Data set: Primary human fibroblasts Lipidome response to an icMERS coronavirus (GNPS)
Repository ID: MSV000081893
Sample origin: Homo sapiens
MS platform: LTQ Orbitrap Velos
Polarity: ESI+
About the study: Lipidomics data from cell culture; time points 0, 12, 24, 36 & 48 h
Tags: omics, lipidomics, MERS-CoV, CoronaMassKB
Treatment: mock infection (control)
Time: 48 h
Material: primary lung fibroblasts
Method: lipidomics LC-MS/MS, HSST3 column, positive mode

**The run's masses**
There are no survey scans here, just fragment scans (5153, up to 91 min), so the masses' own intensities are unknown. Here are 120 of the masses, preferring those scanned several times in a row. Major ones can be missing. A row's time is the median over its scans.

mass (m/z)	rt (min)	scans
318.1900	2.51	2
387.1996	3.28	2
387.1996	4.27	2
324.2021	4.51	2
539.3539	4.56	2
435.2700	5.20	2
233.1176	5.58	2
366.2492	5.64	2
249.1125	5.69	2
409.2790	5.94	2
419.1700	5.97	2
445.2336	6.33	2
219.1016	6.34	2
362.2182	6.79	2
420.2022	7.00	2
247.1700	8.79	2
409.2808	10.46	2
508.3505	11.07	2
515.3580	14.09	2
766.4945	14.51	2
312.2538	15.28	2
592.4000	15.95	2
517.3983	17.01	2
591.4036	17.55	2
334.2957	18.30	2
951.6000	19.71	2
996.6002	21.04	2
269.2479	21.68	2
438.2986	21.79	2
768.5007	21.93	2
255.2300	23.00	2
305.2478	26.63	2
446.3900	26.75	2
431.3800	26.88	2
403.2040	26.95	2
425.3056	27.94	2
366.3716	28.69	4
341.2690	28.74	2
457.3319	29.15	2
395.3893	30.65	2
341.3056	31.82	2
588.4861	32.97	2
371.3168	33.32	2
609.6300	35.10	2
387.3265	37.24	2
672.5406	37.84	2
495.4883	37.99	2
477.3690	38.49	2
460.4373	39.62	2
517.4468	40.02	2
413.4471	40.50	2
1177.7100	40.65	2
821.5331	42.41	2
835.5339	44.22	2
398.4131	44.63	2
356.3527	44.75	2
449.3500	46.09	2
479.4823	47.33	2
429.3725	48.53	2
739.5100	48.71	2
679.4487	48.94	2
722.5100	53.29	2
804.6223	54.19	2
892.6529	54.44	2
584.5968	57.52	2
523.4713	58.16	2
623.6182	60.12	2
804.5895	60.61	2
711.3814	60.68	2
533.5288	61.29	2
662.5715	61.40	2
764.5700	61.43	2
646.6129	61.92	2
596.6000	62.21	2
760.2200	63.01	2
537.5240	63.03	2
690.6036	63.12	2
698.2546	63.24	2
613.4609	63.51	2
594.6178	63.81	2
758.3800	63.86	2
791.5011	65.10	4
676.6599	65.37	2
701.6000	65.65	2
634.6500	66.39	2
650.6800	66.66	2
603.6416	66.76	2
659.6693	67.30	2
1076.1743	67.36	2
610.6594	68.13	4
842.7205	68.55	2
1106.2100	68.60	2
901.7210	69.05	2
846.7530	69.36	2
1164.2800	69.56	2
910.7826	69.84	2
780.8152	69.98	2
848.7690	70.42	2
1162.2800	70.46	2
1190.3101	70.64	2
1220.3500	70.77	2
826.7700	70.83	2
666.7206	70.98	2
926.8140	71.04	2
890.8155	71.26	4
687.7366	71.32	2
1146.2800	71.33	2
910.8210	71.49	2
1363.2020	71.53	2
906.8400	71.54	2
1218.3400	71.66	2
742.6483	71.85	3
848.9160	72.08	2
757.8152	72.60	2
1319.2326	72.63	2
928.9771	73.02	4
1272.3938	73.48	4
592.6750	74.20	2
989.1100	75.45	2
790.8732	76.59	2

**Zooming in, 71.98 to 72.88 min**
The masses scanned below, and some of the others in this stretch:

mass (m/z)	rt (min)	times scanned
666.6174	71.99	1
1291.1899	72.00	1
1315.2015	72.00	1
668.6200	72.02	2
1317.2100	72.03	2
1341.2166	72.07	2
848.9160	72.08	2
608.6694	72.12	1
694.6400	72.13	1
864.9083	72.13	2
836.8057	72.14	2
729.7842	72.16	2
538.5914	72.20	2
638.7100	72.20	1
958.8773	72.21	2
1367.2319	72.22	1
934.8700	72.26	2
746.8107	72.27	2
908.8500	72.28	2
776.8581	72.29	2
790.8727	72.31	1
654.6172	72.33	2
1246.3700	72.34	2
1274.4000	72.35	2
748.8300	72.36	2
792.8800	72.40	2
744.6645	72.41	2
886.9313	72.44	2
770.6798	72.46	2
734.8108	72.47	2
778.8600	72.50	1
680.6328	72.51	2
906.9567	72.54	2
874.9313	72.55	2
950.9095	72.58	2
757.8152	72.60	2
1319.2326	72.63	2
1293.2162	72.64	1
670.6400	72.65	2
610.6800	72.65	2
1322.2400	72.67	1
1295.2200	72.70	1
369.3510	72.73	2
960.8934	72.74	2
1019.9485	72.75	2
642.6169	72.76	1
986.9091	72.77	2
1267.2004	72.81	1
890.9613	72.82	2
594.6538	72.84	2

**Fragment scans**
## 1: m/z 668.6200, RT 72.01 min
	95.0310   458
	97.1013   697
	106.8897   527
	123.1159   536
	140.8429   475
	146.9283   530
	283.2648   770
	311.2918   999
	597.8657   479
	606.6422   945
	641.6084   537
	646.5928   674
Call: Best ion formula, uncertain: C41H82NO5+.

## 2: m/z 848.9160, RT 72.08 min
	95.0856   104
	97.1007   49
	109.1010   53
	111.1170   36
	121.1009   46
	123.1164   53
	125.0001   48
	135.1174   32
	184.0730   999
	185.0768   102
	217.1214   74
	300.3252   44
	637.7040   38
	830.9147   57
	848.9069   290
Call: Small ions: 123.1164 C9H15+, 109.1010 C8H13+, 95.0856 C7H11+.

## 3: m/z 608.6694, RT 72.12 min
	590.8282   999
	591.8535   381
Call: Reads as inorganic or metal-containing ion. A better scan would help confirm this.

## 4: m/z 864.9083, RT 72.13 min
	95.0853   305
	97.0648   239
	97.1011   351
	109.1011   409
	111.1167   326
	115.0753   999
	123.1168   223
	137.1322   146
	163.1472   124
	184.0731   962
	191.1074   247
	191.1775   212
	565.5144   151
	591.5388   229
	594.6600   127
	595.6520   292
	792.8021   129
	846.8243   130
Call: Small ions: 137.1322 C10H17+, 123.1168 C9H15+, 111.1167 C8H15+, 109.1011 C8H13+, 97.1011 C7H13+, 95.0853 C7H11+.

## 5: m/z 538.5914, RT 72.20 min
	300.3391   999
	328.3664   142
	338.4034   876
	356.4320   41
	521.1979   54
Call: Ion formula C36H76NO+; adduct and structure open. A better scan would help confirm this.

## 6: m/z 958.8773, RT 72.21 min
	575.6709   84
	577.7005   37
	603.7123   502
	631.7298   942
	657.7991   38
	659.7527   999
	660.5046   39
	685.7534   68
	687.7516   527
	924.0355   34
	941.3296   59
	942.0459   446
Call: Best ion formula, uncertain: C61H116NO6+. A better scan would help confirm this.

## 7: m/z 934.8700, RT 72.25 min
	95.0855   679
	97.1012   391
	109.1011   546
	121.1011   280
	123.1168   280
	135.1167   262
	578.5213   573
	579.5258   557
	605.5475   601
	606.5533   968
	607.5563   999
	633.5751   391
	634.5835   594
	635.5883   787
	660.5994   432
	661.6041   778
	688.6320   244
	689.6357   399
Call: Best ion formula, uncertain: C59H114NO6+. What was isolated is the M+2 isotope of that ion.

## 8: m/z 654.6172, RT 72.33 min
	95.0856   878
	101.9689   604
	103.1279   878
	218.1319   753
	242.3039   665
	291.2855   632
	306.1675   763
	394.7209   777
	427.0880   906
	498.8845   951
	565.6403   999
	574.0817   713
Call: Best ion formula, uncertain: C44H80NO2+. A better scan would help confirm this.

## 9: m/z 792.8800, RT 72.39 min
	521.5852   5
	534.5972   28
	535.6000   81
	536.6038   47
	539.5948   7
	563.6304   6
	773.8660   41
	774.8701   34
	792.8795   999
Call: Best ion formula, uncertain: C54H112NO+. What was isolated is the M+2 isotope of that ion.

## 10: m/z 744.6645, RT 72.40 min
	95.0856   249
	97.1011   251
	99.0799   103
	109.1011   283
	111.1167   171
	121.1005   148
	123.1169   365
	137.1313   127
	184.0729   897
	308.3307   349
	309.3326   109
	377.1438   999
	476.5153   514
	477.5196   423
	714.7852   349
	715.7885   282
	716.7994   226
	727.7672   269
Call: Small ions: 123.1169 C9H15+, 111.1167 C8H15+, 109.1011 C8H13+, 97.1011 C7H13+, 95.0856 C7H11+.

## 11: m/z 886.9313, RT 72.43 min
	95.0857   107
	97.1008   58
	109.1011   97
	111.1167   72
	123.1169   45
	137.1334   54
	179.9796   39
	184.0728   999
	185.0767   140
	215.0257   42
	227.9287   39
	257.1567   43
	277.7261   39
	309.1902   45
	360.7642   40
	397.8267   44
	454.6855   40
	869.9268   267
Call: Small ions: 137.1334 C10H17+, 111.1167 C8H15+, 109.1011 C8H13+, 97.1008 C7H13+, 95.0857 C7H11+.

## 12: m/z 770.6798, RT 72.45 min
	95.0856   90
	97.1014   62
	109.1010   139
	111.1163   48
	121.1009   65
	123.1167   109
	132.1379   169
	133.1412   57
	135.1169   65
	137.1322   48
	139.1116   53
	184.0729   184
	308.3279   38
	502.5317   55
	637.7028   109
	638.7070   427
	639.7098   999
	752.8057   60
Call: Small ions: 135.1169 C10H15+, 132.1379 C7H18NO+, 123.1167 C9H15+, 121.1009 C9H13+, 109.1010 C8H13+, 97.1014 C7H13+, 95.0856 C7H11+.

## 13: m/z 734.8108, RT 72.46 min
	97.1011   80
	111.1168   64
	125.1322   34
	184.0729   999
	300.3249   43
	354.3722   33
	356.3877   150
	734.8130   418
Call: Small ions: 111.1168 C8H15+, 97.1011 C7H13+.

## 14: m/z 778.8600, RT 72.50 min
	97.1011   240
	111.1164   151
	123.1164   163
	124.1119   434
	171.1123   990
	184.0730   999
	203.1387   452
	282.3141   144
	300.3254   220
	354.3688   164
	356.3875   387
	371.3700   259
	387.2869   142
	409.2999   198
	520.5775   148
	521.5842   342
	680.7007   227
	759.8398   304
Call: Small ions: 124.1119 C8H14N+, 123.1164 C9H15+, 111.1164 C8H15+, 97.1011 C7H13+.

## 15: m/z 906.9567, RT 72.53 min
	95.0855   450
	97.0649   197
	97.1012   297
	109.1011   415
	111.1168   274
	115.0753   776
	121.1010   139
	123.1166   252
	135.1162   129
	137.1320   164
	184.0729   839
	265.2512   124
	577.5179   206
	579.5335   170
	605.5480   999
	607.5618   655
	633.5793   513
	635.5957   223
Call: Small ions: 137.1320 C10H17+, 123.1166 C9H15+, 121.1010 C9H13+, 111.1168 C8H15+, 109.1011 C8H13+, 97.1012 C7H13+, 95.0855 C7H11+.

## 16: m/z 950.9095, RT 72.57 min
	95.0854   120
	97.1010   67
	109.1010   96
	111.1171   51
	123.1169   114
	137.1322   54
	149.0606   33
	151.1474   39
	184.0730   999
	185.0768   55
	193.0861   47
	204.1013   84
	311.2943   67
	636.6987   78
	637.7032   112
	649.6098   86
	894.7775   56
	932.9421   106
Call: Small ions: 137.1322 C10H17+, 123.1169 C9H15+, 111.1171 C8H15+, 109.1010 C8H13+, 97.1010 C7H13+, 95.0854 C7H11+.

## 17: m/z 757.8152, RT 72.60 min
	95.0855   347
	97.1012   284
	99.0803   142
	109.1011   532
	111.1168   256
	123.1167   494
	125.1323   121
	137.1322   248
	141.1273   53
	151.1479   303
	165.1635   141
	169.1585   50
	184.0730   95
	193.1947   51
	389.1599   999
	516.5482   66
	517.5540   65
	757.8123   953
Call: Small ions: 165.1635 C12H21+, 151.1479 C11H19+, 137.1322 C10H17+, 125.1323 C9H17+, 123.1167 C9H15+, 111.1168 C8H15+, 109.1011 C8H13+, 97.1012 C7H13+, 95.0855 C7H11+.

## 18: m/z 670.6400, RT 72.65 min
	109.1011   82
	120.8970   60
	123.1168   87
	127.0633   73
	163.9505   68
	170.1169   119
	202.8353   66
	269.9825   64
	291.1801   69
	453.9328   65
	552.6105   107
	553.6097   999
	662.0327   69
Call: Reads as inorganic or metal-containing ion. A better scan would help confirm this.

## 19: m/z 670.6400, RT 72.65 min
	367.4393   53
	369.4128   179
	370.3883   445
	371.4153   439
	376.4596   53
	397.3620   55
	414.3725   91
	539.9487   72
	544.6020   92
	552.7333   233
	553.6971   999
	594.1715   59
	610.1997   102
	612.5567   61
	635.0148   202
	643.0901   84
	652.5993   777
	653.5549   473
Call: Reads as inorganic or metal-containing ion. A better scan would help confirm this.

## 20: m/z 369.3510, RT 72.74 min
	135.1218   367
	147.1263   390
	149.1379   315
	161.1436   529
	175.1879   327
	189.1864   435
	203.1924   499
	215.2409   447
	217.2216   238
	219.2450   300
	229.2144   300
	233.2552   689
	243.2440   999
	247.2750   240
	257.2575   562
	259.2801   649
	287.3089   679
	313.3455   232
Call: Ion formula C27H45+; adduct and structure open. A better scan would help confirm this. Much of the strong signal is not assigned to this ion.

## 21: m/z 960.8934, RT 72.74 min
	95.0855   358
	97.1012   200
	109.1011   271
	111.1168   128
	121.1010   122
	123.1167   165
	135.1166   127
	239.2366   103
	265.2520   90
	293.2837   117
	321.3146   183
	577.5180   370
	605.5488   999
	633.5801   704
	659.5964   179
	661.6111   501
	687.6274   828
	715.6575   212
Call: Level 3: TG 58:2 | C61H114O6 | [M+NH4]+.
Peak assignments:
95.0855 = C7H11+
97.1012 = C7H13+
109.1011 = C8H13+
111.1168 = C8H15+
121.1010 = C9H13+
123.1167 = C9H15+
135.1166 = C10H15+
239.2366 = C16H31O+
265.2520 = C18H33O+
293.2837 = C20H37O+
321.3146 = C22H41O+
577.5180 = C37H69O4+
605.5488 = C39H73O4+
633.5801 = C41H77O4+
659.5964 = C43H79O4+
661.6111 = C43H81O4+
687.6274 = C45H83O4+
715.6575 = C47H87O4+

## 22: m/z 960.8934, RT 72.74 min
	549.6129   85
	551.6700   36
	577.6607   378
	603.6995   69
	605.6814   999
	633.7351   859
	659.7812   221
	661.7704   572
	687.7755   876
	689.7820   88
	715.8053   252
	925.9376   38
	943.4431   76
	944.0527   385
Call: Best ion formula, uncertain: C61H118NO6+.
Peak assignments:
577.6607 = C41H85+
687.7755 = C49H99+
715.8053 = C51H103+

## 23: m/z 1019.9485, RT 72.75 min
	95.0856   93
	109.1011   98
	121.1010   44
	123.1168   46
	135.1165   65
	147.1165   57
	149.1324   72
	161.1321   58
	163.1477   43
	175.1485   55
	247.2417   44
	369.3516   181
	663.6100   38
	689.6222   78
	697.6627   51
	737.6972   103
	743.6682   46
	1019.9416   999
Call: Small ions: 163.1477 C12H19+, 161.1321 C12H17+, 149.1324 C11H17+, 147.1165 C11H15+, 135.1165 C10H15+, 123.1168 C9H15+, 121.1010 C9H13+, 109.1011 C8H13+, 95.0856 C7H11+.

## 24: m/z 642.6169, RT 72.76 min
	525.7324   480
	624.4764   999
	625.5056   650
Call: Best ion formula, uncertain: C43H80NO2+.

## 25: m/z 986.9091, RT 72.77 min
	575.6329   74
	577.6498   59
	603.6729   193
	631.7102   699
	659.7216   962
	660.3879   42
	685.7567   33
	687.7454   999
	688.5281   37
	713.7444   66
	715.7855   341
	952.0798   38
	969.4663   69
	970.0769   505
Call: Best ion formula, uncertain: C63H120NO6+.

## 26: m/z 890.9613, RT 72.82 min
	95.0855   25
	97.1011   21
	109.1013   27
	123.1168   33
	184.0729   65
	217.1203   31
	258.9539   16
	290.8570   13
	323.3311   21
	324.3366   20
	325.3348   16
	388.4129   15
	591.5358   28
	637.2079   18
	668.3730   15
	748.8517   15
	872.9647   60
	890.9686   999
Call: Small ions: 123.1168 C9H15+, 109.1013 C8H13+, 97.1011 C7H13+, 95.0855 C7H11+.

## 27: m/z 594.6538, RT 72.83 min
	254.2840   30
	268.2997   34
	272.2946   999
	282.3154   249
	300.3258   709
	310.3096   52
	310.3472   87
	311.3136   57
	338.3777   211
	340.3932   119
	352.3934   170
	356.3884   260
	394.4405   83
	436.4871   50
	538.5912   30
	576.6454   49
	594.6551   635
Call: Ion formula C40H84NO+; adduct and structure open. Likely class: Organonitrogen compounds.
Peak assignments:
272.2946 = C17H38NO+
282.3154 = C19H40N+
300.3258 = C19H42NO+
310.3472 = C21H44N+
338.3777 = C23H48N+
340.3932 = C23H50N+
352.3934 = C24H50N+
356.3884 = C23H50NO+
394.4405 = C27H56N+
436.4871 = C30H62N+
576.6454 = C40H82N+
594.6551 = C40H84NO+ precursor

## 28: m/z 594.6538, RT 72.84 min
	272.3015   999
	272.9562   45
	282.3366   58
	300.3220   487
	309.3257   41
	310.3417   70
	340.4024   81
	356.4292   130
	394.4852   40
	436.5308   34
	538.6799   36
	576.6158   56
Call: Ion formula C40H84NO+; adduct and structure open. A better scan would help confirm this. Much of the strong signal is not assigned to this ion.

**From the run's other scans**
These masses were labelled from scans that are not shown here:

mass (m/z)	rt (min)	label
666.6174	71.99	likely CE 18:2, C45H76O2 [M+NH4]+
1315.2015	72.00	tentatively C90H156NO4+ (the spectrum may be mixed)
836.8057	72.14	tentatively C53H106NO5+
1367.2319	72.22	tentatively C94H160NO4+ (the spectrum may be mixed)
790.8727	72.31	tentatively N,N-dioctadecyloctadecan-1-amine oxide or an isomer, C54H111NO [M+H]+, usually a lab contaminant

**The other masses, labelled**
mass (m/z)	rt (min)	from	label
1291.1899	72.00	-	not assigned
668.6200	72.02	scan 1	tentatively C41H82NO5+
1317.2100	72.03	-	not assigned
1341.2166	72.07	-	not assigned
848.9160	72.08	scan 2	not assigned
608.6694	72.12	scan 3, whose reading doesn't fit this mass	not assigned
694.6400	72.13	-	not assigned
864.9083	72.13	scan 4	not assigned
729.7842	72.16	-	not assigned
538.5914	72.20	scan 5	probably C36H76NO+
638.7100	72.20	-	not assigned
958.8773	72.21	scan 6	tentatively C61H116NO6+
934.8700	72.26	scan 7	perhaps an isotope peak of C59H114NO6+
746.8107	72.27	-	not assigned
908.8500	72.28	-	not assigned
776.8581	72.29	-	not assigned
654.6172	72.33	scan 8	tentatively C44H80NO2+
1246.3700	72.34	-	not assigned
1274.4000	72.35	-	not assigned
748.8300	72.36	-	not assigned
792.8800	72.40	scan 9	perhaps an isotope peak of C54H112NO+
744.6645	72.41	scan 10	not assigned
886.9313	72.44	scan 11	not assigned
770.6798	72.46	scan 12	not assigned
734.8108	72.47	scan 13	not assigned
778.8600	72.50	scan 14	not assigned
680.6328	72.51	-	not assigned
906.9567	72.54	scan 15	not assigned
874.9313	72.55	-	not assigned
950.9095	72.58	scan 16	not assigned
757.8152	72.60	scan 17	not assigned
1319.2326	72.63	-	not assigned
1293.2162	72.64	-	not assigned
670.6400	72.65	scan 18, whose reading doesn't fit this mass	not assigned
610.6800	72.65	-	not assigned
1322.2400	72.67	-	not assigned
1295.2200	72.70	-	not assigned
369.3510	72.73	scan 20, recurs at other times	probably C27H45+ (the spectrum may be mixed) (perhaps background, or a peak's tail)
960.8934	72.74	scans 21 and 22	TG 58:2, C61H114O6 [M+NH4]+
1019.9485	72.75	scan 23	not assigned
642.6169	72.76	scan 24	tentatively C43H80NO2+
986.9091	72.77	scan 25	tentatively C63H120NO6+
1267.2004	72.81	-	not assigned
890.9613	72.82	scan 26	not assigned
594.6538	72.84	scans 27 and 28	C40H84NO+